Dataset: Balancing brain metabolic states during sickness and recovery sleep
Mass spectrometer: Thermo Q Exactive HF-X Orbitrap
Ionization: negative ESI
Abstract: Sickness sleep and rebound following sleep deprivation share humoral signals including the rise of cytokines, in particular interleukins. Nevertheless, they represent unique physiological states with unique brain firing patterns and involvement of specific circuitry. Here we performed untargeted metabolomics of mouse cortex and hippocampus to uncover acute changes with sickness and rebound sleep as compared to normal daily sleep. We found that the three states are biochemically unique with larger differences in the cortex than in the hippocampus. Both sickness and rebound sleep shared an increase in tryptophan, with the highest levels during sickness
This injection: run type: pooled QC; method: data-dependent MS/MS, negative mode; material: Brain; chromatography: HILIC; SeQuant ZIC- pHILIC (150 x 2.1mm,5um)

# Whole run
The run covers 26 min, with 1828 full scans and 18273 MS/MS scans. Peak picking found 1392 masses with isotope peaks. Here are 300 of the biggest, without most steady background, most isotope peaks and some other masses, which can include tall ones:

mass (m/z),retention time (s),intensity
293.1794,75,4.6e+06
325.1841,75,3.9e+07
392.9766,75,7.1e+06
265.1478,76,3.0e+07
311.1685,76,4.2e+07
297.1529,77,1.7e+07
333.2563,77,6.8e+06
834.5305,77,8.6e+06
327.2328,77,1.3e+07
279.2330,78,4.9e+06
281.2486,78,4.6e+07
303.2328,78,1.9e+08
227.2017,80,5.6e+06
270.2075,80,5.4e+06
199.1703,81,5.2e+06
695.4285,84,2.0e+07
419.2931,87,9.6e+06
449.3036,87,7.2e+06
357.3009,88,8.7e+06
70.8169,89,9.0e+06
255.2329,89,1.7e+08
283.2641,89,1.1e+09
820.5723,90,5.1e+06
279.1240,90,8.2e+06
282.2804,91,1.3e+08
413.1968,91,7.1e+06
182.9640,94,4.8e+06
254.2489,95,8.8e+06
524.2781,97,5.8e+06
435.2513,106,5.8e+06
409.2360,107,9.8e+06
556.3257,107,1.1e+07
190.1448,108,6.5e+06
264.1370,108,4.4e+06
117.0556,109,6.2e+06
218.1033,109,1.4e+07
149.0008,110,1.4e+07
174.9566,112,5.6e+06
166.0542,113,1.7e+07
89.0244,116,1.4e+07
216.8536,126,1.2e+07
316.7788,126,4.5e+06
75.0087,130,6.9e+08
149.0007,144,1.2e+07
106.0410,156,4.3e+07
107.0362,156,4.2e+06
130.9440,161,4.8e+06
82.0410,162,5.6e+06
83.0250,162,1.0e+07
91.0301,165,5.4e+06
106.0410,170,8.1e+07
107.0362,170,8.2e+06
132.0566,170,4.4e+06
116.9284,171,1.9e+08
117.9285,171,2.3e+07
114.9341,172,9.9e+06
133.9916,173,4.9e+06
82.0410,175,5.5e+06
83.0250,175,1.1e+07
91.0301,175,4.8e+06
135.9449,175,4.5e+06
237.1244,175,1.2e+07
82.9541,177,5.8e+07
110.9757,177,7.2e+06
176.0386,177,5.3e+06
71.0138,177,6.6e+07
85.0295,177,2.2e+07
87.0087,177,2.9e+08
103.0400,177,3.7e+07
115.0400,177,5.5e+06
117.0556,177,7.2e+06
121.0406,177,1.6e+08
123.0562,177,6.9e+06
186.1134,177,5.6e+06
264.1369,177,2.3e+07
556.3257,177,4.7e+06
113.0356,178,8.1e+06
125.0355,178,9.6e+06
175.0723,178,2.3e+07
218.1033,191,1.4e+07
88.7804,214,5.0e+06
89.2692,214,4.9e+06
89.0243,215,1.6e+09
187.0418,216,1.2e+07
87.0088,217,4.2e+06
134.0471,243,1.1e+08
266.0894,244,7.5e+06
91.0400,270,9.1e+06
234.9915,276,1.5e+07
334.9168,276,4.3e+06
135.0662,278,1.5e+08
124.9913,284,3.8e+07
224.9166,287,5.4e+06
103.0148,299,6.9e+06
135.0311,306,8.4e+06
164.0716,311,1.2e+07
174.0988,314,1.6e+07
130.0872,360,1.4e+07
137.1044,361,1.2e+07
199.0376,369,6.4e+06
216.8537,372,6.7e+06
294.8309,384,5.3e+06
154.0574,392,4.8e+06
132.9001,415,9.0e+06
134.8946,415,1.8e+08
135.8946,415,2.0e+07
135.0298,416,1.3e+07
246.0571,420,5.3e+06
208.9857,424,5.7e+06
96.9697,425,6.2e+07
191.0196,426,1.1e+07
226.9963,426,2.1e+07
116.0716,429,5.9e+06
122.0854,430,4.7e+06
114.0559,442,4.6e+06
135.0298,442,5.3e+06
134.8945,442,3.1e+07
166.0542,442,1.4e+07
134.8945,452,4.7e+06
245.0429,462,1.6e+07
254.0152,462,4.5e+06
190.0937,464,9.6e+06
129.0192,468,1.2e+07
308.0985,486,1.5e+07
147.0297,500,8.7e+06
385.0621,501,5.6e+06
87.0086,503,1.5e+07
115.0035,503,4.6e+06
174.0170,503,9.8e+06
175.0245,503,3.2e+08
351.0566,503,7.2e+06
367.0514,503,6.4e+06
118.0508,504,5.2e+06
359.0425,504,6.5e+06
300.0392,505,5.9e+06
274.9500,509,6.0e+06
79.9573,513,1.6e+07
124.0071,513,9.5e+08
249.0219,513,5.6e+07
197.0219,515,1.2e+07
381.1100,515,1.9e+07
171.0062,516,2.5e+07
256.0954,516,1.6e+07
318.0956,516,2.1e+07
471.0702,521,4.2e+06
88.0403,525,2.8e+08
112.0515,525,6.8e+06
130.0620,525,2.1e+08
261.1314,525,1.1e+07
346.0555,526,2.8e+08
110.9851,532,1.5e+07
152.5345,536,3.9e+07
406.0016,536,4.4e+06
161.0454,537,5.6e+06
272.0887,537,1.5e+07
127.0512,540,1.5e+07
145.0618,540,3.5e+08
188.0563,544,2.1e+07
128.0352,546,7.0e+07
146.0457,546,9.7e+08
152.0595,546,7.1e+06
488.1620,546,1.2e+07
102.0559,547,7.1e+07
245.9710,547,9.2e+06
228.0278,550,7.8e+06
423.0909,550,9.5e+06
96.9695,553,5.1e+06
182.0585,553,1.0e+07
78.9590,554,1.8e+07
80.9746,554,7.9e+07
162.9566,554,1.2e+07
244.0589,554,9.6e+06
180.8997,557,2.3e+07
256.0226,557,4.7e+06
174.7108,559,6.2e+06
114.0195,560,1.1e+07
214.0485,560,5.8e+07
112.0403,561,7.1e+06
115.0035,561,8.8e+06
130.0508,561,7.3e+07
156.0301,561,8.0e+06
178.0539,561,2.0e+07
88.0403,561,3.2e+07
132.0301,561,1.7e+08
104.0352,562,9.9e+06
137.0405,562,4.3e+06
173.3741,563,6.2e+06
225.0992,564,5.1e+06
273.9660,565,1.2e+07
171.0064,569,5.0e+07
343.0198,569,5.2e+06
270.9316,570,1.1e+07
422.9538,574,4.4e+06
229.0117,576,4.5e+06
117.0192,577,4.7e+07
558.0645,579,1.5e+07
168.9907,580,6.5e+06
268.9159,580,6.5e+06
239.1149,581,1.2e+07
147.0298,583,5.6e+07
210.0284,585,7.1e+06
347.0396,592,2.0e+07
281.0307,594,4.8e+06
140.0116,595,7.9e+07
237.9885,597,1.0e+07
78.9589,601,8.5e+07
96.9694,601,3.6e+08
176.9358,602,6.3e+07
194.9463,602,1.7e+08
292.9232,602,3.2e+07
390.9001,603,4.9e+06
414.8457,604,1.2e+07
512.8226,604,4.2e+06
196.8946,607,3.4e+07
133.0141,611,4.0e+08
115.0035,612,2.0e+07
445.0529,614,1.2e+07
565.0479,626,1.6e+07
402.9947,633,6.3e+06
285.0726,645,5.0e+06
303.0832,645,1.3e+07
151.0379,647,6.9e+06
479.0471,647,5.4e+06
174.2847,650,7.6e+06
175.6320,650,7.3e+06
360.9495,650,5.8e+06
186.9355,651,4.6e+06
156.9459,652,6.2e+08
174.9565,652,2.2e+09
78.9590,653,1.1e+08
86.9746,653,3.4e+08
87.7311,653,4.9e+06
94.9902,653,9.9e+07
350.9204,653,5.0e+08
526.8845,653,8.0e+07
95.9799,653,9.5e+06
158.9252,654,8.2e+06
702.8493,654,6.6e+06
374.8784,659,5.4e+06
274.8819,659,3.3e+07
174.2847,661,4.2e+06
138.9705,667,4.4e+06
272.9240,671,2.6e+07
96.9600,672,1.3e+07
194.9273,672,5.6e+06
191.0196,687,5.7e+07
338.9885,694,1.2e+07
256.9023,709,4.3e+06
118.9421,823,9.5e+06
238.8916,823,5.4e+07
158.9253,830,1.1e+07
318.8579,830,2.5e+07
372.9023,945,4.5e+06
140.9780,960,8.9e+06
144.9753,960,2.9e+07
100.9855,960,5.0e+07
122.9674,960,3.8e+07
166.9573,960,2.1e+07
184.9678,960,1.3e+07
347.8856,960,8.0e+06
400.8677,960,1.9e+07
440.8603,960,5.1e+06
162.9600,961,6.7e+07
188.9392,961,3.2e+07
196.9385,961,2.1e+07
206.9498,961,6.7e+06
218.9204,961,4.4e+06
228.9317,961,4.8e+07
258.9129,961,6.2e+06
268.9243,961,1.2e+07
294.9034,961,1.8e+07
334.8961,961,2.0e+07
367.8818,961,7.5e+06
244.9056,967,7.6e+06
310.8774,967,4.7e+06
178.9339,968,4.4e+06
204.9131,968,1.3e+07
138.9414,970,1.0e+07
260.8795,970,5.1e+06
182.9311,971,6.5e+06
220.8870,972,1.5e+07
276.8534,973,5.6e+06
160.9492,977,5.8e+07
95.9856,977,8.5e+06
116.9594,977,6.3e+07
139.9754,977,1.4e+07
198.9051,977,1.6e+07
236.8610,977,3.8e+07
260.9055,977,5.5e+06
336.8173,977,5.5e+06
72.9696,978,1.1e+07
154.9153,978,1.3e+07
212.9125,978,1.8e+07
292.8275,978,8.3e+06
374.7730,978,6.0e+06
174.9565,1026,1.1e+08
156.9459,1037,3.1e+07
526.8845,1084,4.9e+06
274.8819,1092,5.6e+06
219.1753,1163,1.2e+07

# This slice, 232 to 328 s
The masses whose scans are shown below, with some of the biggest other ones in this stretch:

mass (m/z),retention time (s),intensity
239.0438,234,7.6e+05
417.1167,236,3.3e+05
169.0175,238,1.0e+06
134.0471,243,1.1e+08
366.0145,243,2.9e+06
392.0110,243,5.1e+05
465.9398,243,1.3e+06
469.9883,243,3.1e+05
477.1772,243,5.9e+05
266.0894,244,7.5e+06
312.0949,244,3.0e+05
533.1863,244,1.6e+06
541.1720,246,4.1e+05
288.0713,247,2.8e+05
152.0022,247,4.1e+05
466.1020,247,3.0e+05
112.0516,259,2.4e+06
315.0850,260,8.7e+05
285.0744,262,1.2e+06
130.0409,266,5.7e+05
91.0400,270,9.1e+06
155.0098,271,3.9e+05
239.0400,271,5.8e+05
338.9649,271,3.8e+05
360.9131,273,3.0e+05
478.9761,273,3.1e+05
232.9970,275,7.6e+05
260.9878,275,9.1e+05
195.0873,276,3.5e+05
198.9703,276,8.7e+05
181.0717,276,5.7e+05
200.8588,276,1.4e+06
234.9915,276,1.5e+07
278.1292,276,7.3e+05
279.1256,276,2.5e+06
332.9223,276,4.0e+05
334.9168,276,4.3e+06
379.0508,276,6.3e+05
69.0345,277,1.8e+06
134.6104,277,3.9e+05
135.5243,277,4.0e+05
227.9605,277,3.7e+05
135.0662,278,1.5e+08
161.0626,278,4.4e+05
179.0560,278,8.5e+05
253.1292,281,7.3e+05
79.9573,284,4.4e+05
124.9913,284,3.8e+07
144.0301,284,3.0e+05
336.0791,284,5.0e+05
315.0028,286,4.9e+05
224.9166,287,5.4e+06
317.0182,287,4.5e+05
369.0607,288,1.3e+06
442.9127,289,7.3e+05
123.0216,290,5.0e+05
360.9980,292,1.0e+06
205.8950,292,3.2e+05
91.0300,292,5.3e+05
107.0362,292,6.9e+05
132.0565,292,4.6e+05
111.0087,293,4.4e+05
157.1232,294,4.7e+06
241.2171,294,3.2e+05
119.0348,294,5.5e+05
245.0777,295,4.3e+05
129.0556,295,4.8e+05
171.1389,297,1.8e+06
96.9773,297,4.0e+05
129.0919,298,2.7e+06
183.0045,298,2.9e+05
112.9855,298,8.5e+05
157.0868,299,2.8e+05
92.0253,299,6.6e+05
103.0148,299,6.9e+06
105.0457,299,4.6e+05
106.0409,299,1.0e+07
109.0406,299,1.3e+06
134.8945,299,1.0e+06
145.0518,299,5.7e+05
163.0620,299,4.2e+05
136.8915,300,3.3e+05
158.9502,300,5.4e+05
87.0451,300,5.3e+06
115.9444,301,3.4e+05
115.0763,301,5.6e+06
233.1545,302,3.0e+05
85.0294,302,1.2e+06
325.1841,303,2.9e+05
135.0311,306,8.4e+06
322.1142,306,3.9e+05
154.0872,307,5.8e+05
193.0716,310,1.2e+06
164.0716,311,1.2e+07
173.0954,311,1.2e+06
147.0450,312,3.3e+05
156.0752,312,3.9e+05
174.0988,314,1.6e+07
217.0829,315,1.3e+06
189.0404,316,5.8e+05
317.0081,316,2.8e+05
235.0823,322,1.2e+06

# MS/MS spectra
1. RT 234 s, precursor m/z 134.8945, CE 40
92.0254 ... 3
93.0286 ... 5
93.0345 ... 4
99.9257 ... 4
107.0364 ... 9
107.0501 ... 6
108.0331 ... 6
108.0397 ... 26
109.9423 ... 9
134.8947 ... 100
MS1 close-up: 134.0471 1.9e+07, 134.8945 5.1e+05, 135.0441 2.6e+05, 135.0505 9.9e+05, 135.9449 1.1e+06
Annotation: Unknown. The spectrum may be mixed.

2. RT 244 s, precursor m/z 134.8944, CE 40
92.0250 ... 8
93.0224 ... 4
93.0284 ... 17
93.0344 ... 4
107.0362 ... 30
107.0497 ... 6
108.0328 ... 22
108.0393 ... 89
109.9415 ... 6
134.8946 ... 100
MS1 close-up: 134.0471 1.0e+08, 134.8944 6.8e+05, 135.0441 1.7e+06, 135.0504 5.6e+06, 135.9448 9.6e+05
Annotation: No confident match or formula. The spectrum may be mixed.

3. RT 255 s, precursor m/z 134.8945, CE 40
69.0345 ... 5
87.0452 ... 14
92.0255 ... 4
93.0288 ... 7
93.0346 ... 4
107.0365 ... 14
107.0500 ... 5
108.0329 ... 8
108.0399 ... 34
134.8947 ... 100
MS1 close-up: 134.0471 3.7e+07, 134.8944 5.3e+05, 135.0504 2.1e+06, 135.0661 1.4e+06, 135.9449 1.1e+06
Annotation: No annotation. The spectrum may be mixed.

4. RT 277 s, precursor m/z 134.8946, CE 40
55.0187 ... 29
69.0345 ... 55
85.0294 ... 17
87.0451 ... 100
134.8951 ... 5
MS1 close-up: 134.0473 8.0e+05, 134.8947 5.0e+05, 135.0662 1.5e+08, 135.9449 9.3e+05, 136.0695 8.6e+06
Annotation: Unknown. The spectrum may be mixed.

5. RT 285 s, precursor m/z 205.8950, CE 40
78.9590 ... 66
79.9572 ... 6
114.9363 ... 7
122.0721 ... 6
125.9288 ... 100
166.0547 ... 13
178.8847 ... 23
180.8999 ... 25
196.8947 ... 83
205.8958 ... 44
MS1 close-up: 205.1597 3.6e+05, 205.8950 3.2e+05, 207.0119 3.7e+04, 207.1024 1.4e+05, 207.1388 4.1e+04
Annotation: Reads as inorganic or metal-containing ion. Confidence 0.80.

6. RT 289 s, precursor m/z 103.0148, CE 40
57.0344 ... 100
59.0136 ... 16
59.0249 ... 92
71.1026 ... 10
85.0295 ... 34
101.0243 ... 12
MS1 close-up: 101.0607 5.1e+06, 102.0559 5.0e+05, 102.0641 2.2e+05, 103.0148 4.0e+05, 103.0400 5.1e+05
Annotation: Ion C2H3N2O3-, likely [M-H]- of C2H4N2O3; structure open. The spectrum may be mixed.

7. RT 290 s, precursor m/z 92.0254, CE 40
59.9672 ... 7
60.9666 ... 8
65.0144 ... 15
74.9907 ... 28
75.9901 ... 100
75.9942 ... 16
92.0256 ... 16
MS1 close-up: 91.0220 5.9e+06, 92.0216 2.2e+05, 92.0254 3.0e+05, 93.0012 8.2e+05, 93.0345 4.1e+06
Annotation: Best ion formula, uncertain: C4H2N3-. May be an in-source fragment. Some main peaks are unassigned, so the spectrum may be mixed.

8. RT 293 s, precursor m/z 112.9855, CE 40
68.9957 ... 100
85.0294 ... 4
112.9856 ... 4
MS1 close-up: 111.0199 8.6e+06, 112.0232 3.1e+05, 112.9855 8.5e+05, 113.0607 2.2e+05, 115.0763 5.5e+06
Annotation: Tentatively Trifluoroacetic acid, O=C(O)C(F)(F)F or a related isomer (C2HF3O2, [M-H]-). Confidence 0.52.
Peaks: 68.9957 CF3- (loss of CO2); 112.9856 C2F3O2- (precursor)
Structure candidates for C2HF3O2 [M-H]-, most likely first: 0.49 Trifluoroacetic acid, O=C(O)C(F)(F)F; 0.51 not listed

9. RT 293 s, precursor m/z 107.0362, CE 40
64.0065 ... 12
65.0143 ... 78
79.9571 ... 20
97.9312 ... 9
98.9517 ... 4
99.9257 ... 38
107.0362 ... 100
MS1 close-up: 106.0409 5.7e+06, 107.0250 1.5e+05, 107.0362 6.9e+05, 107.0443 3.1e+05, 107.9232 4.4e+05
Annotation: Ion C4H3N4-, likely [M-H]- of C4H4N4; structure open. Confidence 0.96.
Peaks: 64.0065 C3N2-•; 65.0143 C3HN2- (loss of CH2N2); 107.0362 C4H3N4- (precursor)

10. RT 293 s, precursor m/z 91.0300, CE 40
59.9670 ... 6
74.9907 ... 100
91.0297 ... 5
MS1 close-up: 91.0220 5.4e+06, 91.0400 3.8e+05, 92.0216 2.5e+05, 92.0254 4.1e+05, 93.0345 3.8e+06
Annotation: Best ion formula, uncertain: C5H3N2-. This ion alone may not settle the call. Some main peaks are unassigned, so the spectrum may be mixed. The spectrum may be mixed.

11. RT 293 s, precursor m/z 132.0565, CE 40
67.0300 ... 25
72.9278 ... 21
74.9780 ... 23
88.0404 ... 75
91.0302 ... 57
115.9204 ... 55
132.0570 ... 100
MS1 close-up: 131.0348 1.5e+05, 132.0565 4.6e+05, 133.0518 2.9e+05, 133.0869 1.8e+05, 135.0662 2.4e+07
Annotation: Ion C7H6N3-, likely [M-H]- of C7H7N3; structure open.

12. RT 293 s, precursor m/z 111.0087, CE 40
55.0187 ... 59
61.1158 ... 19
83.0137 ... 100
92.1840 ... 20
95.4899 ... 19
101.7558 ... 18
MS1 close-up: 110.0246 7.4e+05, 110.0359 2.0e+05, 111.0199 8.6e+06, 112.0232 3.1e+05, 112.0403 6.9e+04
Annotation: Ion C5H3O3-, likely [M-H]- of C5H4O3; structure open. Confidence 0.98. The spectrum may be mixed.
Peaks: 55.0187 C3H3O- (loss of C2O2); 83.0137 C4H3O2- (loss of CO)
Structure candidates for C5H4O3 [M-H]-, most likely first: 0.13 3-hydroxy-2H-pyran-2-one, O=c1occcc1O; 0.06 2-hydroxyfuran-3-carbaldehyde, O=Cc1ccoc1O; 0.06 5-hydroxyfuran-2-carbaldehyde, O=Cc1ccc(O)o1; 0.04 3-hydroxyfuran-2-carbaldehyde, O=Cc1occc1O; 0.04 5-hydroxycyclopent-3-ene-1,2-dione, O=C1C=CC(O)C1=O (in silico); 0.67 not listed

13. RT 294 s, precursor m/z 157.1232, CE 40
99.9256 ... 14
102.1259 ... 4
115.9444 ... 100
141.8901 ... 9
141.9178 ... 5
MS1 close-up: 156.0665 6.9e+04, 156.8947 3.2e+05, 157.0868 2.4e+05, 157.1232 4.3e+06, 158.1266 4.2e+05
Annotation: Best ion formula, uncertain: C9H17O2-. This scan alone may not settle the call. Some main peaks are unassigned, so the spectrum may be mixed.

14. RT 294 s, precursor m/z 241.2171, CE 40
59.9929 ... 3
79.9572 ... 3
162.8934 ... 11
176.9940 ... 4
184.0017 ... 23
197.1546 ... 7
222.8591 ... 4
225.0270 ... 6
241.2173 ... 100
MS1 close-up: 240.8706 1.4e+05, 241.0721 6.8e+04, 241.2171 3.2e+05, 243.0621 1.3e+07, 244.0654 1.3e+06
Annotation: Ion C15H29O2-, likely [M-H]- of C15H30O2; structure open.

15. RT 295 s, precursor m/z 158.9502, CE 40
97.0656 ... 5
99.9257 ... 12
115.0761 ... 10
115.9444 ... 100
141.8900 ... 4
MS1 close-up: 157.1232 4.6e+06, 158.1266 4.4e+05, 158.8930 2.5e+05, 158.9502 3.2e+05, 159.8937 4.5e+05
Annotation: Reads as inorganic or metal-containing ion. Confidence 0.80. The spectrum may be mixed.

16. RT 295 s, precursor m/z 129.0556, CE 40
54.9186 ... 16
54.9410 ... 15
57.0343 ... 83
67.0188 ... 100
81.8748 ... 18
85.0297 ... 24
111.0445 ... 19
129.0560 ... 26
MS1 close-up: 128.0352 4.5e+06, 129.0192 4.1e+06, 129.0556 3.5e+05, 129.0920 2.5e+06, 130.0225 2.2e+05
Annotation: Ion formula C6H9O3-; adduct and structure open. Confidence 1.00.
Peaks: 57.0343 C3H5O- (loss of C3H4O2); 67.0188 C4H3O- (loss of C2H6O2); 85.0297 C4H5O2- (loss of C2H4O); 111.0445 C6H7O2- (loss of H2O); 129.0560 C6H9O3- (precursor)

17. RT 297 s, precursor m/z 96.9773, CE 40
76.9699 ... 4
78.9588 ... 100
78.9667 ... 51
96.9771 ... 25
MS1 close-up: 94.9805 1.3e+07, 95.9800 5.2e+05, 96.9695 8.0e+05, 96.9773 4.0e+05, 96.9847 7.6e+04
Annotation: Reads as inorganic or metal-containing ion. Confidence 0.80. The spectrum may be mixed.

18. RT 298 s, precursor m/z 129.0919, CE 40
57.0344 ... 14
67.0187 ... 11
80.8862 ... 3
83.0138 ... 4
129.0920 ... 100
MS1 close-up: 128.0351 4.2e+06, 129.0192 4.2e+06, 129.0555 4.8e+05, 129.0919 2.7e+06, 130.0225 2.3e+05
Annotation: Ion C7H13O2-, likely [M-H]- of C7H14O2; structure open. Confidence 0.97.
Peaks: 57.0344 C3H5O- (loss of C4H8O); 67.0187 C4H3O-; 129.0920 C7H13O2- (precursor)
Structure candidates for C7H14O2 [M-H]-, most likely first: 0.08 Heptanoate, CCCCCCC(=O)O; 0.04 5-methylhexanoic acid, CC(C)CCCC(=O)O; 0.03 2,2-Dimethylpentanoic acid, CCCC(C)(C)C(=O)O; 0.85 not listed

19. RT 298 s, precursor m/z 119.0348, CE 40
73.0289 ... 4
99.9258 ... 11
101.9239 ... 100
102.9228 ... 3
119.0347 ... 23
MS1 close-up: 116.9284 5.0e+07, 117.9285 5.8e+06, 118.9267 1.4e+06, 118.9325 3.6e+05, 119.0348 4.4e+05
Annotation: Reads as inorganic or metal-containing ion. Confidence 0.80. The spectrum may be mixed.

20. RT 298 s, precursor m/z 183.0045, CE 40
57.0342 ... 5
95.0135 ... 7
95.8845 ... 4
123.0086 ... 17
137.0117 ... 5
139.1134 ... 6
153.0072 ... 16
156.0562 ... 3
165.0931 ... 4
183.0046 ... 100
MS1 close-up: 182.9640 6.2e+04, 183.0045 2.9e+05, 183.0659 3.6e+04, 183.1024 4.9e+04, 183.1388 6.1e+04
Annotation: Ion formula C6H3N2O5-; adduct and structure open.

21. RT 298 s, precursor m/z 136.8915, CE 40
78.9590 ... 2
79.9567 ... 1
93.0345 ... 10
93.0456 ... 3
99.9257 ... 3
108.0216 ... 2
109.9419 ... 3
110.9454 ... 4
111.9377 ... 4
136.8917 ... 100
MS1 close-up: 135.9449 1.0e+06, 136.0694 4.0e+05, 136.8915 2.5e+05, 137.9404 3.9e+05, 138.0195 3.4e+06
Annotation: Unknown.

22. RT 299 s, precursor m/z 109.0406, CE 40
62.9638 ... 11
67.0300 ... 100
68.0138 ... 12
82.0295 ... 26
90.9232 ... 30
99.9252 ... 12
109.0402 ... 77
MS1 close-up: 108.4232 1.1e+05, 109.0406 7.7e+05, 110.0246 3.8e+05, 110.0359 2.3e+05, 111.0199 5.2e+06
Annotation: Ion C5H5N2O-, likely [M-H]- of C5H6N2O; structure open. Confidence 0.98.
Peaks: 67.0300 C3H3N2- (loss of C2H2O); 68.0138 C3H2NO- (loss of C2H3N); 82.0295 C4H4NO- (loss of HCN); 109.0402 C5H5N2O- (precursor)

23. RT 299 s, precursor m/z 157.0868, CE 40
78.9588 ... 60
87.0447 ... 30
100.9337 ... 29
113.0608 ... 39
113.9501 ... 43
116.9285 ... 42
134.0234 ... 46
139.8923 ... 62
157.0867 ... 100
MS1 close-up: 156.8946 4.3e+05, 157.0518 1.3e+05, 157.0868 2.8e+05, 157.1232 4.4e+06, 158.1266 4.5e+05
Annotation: Ion C8H13O3-, likely [M-H]- of C8H14O3; structure open. The spectrum may be mixed.

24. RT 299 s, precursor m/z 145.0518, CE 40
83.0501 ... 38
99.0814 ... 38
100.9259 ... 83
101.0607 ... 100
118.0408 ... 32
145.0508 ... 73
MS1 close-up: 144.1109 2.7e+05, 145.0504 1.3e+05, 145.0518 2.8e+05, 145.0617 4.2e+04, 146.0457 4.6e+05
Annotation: Ion formula C6H9O4-; adduct and structure open.

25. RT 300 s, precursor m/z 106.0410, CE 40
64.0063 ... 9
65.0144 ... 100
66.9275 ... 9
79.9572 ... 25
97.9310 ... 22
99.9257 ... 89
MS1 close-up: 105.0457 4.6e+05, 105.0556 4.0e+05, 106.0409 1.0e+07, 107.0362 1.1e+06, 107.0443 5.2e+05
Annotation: Ion C5H4N3-, likely [M-H]- of C5H5N3; structure open. Some main peaks are unassigned, so the spectrum may be mixed.

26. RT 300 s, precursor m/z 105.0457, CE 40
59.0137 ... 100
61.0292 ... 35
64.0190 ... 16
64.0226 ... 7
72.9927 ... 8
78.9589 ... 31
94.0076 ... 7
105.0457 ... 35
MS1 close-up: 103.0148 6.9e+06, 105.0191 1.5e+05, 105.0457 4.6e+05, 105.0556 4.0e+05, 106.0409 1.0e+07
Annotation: Best ion formula, uncertain: C6H5N2-. This ion alone may not settle the call. Some main peaks are unassigned, so the spectrum may be mixed. The spectrum may be mixed.

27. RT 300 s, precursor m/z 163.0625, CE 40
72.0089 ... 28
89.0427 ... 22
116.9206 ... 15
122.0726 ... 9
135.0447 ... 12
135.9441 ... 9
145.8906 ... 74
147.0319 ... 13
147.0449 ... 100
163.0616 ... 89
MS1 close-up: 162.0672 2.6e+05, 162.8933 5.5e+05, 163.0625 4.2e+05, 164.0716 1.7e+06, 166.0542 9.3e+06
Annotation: Unknown. The spectrum may be mixed.

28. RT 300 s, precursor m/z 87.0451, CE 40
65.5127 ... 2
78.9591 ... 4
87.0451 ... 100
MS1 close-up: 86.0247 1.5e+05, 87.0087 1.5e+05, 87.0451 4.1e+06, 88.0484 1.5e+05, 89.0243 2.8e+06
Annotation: Ion formula C4H7O2-; adduct and structure open. This scan alone may not settle the call.

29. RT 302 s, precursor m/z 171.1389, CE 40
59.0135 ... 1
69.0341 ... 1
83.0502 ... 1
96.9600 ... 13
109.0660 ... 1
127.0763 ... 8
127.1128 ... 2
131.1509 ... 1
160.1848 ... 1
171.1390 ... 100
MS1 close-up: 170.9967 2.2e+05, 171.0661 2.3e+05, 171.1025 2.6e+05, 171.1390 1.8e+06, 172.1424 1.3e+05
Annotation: Ion C10H19O2-, likely [M-H]- of C10H20O2; structure open.

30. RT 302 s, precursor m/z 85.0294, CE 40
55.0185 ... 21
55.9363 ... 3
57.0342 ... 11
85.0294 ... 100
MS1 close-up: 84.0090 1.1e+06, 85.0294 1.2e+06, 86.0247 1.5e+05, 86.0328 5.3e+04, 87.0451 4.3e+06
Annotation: Ion formula C4H5O2-; adduct and structure open. May be an in-source fragment. Confidence 1.00.
Peaks: 55.0185 C3H3O- (loss of CH2O); 57.0342 C3H5O- (loss of CO); 85.0294 C4H5O2- (precursor)

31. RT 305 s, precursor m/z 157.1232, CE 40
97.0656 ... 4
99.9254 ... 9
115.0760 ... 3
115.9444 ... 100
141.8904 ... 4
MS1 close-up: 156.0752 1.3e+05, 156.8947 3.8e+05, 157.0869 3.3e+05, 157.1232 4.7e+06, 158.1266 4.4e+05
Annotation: Ion formula C9H17O2-; adduct and structure open. This scan alone may not settle the call. Some main peaks are unassigned, so the spectrum may be mixed.

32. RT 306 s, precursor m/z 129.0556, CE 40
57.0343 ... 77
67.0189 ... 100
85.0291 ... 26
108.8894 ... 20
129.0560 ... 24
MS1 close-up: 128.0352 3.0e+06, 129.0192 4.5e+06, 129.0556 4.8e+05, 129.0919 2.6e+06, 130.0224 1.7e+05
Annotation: Ion formula C6H9O3-; adduct and structure open. Confidence 1.00.
Peaks: 57.0343 C3H5O- (loss of C3H4O2); 67.0189 C4H3O- (loss of C2H6O2); 85.0291 C4H5O2- (loss of C2H4O); 129.0560 C6H9O3- (precursor)

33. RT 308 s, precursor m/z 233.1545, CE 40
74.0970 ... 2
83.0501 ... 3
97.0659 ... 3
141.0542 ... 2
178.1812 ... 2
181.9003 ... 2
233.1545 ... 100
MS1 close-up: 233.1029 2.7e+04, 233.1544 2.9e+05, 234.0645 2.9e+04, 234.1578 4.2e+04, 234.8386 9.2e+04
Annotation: Ion formula C15H21O2-; adduct and structure open.

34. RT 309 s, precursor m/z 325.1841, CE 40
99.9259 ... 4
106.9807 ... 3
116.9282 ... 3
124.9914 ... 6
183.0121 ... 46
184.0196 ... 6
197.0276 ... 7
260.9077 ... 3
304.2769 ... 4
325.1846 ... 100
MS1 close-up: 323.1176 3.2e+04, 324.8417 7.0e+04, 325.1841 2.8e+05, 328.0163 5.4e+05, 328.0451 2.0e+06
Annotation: Ion C18H29O3S-, likely [M-H]- of C18H30O3S; structure open. Confidence 0.94.
Peaks: 106.9807 C2H3O3S-; 183.0121 C8H7O3S- (loss of C10H22); 184.0196 C8H8O3S-•; 197.0276 C9H9O3S- (loss of C9H20); 325.1846 C18H29O3S- (precursor)
Structure candidates for C18H30O3S [M-H]-, most likely first: 0.14 4-dodecan-3-ylbenzenesulfonic acid, CCCCCCCCCC(CC)c1ccc(S(=O)(=O)O)cc1; 0.07 4-dodecan-6-ylbenzenesulfonic acid, CCCCCCC(CCCCC)c1ccc(S(=O)(=O)O)cc1; 0.05 3-dodecan-3-ylbenzenesulfonic acid, CCCCCCCCCC(CC)c1cccc(S(=O)(=O)O)c1; 0.05 4-dodecan-2-ylbenzenesulfonic acid, CCCCCCCCCCC(C)c1ccc(S(=O)(=O)O)cc1; 0.69 not listed

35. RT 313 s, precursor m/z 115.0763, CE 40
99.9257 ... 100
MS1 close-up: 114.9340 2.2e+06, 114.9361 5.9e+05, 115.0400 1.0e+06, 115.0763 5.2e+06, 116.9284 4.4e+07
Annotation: Ion formula C6H11O2-; adduct and structure open. May be an in-source fragment. Some main peaks are unassigned, so the spectrum may be mixed.

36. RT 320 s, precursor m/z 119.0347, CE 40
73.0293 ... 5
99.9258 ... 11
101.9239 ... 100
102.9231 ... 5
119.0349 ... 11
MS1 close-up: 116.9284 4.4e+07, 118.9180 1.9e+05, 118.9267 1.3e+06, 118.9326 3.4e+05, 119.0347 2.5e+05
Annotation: Reads as inorganic or metal-containing ion. Confidence 0.80. The spectrum may be mixed.

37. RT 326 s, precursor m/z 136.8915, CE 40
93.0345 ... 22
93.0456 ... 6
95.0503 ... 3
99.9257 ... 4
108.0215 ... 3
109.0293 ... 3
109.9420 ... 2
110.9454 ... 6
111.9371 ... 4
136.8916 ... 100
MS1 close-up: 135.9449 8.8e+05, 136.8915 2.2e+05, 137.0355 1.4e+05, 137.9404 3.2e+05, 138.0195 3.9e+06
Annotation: Unknown. The spectrum may be mixed.

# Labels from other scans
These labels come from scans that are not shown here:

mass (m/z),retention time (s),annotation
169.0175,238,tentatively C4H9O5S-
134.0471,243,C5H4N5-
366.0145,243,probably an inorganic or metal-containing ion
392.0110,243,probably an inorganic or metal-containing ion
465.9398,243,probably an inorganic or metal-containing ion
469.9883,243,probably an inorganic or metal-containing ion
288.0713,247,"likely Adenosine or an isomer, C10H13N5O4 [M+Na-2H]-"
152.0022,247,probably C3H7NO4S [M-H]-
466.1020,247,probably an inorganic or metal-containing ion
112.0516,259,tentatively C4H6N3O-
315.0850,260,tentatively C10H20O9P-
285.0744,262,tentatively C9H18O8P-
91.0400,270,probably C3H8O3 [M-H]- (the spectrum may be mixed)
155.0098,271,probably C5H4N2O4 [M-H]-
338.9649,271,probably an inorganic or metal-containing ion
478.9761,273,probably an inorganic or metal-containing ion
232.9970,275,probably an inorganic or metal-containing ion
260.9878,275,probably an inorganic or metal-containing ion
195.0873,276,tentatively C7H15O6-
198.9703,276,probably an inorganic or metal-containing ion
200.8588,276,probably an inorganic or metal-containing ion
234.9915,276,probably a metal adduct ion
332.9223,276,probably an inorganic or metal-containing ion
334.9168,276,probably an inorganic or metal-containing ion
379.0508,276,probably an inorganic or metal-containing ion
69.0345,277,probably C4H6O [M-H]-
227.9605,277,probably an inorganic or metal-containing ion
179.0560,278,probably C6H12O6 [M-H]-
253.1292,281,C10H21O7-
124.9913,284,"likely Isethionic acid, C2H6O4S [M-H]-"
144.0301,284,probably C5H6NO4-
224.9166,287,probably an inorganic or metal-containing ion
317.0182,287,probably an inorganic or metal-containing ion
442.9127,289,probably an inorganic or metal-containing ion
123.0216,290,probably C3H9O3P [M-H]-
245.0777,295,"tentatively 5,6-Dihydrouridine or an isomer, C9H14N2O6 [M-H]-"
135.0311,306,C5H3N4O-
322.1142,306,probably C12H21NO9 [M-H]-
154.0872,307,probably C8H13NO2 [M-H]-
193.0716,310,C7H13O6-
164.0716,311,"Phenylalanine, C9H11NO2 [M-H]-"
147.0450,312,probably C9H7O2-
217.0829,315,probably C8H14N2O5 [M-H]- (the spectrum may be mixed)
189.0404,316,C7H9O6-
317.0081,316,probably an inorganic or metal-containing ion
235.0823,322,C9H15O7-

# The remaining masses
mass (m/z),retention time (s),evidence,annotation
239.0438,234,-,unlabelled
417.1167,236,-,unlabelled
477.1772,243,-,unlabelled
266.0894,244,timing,probably [M-H]- of the molecule that gives 288.0713 (likely Adenosine or an isomer)
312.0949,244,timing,probably [M+HCOO]- of the molecule that gives 288.0713 (likely Adenosine or an isomer)
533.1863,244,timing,probably [2M-H]- of the molecule that gives 288.0713 (likely Adenosine or an isomer)
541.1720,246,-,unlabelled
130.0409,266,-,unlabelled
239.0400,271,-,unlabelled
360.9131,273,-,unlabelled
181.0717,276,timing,probably [M+HCOO]- of the molecule that gives 195.0873 (tentatively C5H12O4)
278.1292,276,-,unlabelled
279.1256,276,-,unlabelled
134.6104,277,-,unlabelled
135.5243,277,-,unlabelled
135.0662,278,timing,probably [M-H]- of the molecule that gives 195.0873 (tentatively C5H12O4)
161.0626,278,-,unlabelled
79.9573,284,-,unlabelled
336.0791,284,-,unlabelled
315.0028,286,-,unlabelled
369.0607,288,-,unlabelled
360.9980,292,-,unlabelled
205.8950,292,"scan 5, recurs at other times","probably an inorganic or metal-containing ion (perhaps background, or a peak's tail)"
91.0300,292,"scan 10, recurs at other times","tentatively C5H3N2- (the spectrum may be mixed) (perhaps background, or a peak's tail)"
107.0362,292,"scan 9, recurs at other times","probably C4H4N4 [M-H]- (perhaps background, or a peak's tail)"
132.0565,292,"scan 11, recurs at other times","probably C7H7N3 [M-H]- (perhaps background, or a peak's tail)"
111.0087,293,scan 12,probably C5H4O3 [M-H]- (the spectrum may be mixed)
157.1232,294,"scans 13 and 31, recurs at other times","tentatively C9H17O2- (the spectrum may be mixed) (perhaps background, or a peak's tail)"
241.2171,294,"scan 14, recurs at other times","probably C15H30O2 [M-H]- (perhaps background, or a peak's tail)"
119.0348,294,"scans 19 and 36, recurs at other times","probably an inorganic or metal-containing ion (perhaps background, or a peak's tail)"
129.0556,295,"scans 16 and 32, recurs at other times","C6H9O3- (perhaps background, or a peak's tail)"
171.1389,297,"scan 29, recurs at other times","probably C10H20O2 [M-H]- (perhaps background, or a peak's tail)"
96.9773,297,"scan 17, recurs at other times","probably an inorganic or metal-containing ion (perhaps background, or a peak's tail)"
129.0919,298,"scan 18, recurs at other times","probably C7H14O2 [M-H]- (perhaps background, or a peak's tail)"
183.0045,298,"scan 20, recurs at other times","probably C6H3N2O5- (perhaps background, or a peak's tail)"
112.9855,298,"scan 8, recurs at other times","tentatively Trifluoroacetic acid or an isomer, C2HF3O2 [M-H]-, usually a lab contaminant (perhaps background, or a peak's tail)"
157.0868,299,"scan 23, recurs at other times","probably C8H14O3 [M-H]- (the spectrum may be mixed) (perhaps background, or a peak's tail)"
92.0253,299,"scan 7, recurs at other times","tentatively C4H2N3- (the spectrum may be mixed) (perhaps background, or a peak's tail)"
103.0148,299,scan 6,probably C2H4N2O3 [M-H]- (the spectrum may be mixed)
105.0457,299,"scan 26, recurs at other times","tentatively C6H5N2- (the spectrum may be mixed) (perhaps background, or a peak's tail)"
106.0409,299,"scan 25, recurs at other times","probably C5H5N3 [M-H]- (the spectrum may be mixed) (perhaps background, or a peak's tail)"
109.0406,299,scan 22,probably C5H6N2O [M-H]-
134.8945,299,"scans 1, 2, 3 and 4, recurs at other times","unlabelled (perhaps background, or a peak's tail)"
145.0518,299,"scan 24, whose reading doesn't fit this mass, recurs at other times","unlabelled (perhaps background, or a peak's tail)"
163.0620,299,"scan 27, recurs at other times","unlabelled (perhaps background, or a peak's tail)"
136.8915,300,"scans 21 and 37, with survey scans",probably an isotope peak of 134.8945
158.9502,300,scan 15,probably an inorganic or metal-containing ion
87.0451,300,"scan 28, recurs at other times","probably C4H7O2- (perhaps background, or a peak's tail)"
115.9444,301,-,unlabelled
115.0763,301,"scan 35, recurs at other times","probably C6H11O2- (the spectrum may be mixed) (perhaps background, or a peak's tail)"
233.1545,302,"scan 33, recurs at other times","probably C15H21O2- (perhaps background, or a peak's tail)"
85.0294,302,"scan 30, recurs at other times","C4H5O2- (perhaps background, or a peak's tail)"
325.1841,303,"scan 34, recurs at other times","probably C18H30O3S [M-H]- (perhaps background, or a peak's tail)"
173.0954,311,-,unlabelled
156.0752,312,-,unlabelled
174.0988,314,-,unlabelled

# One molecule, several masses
- At 247 s, 4 masses probably come from one molecule, likely Adenosine or an isomer (C10H13N5O4): 288.0713 [M+Na-2H]-, 266.0894 [M-H]-, 312.0949 [M+HCOO]- and 533.1863 [2M-H]-.
- At 276 s, 3 masses probably come from one molecule, C5H12O4: 195.0873 [M+CH3COO]-, 135.0662 [M-H]- and 181.0717 [M+HCOO]-.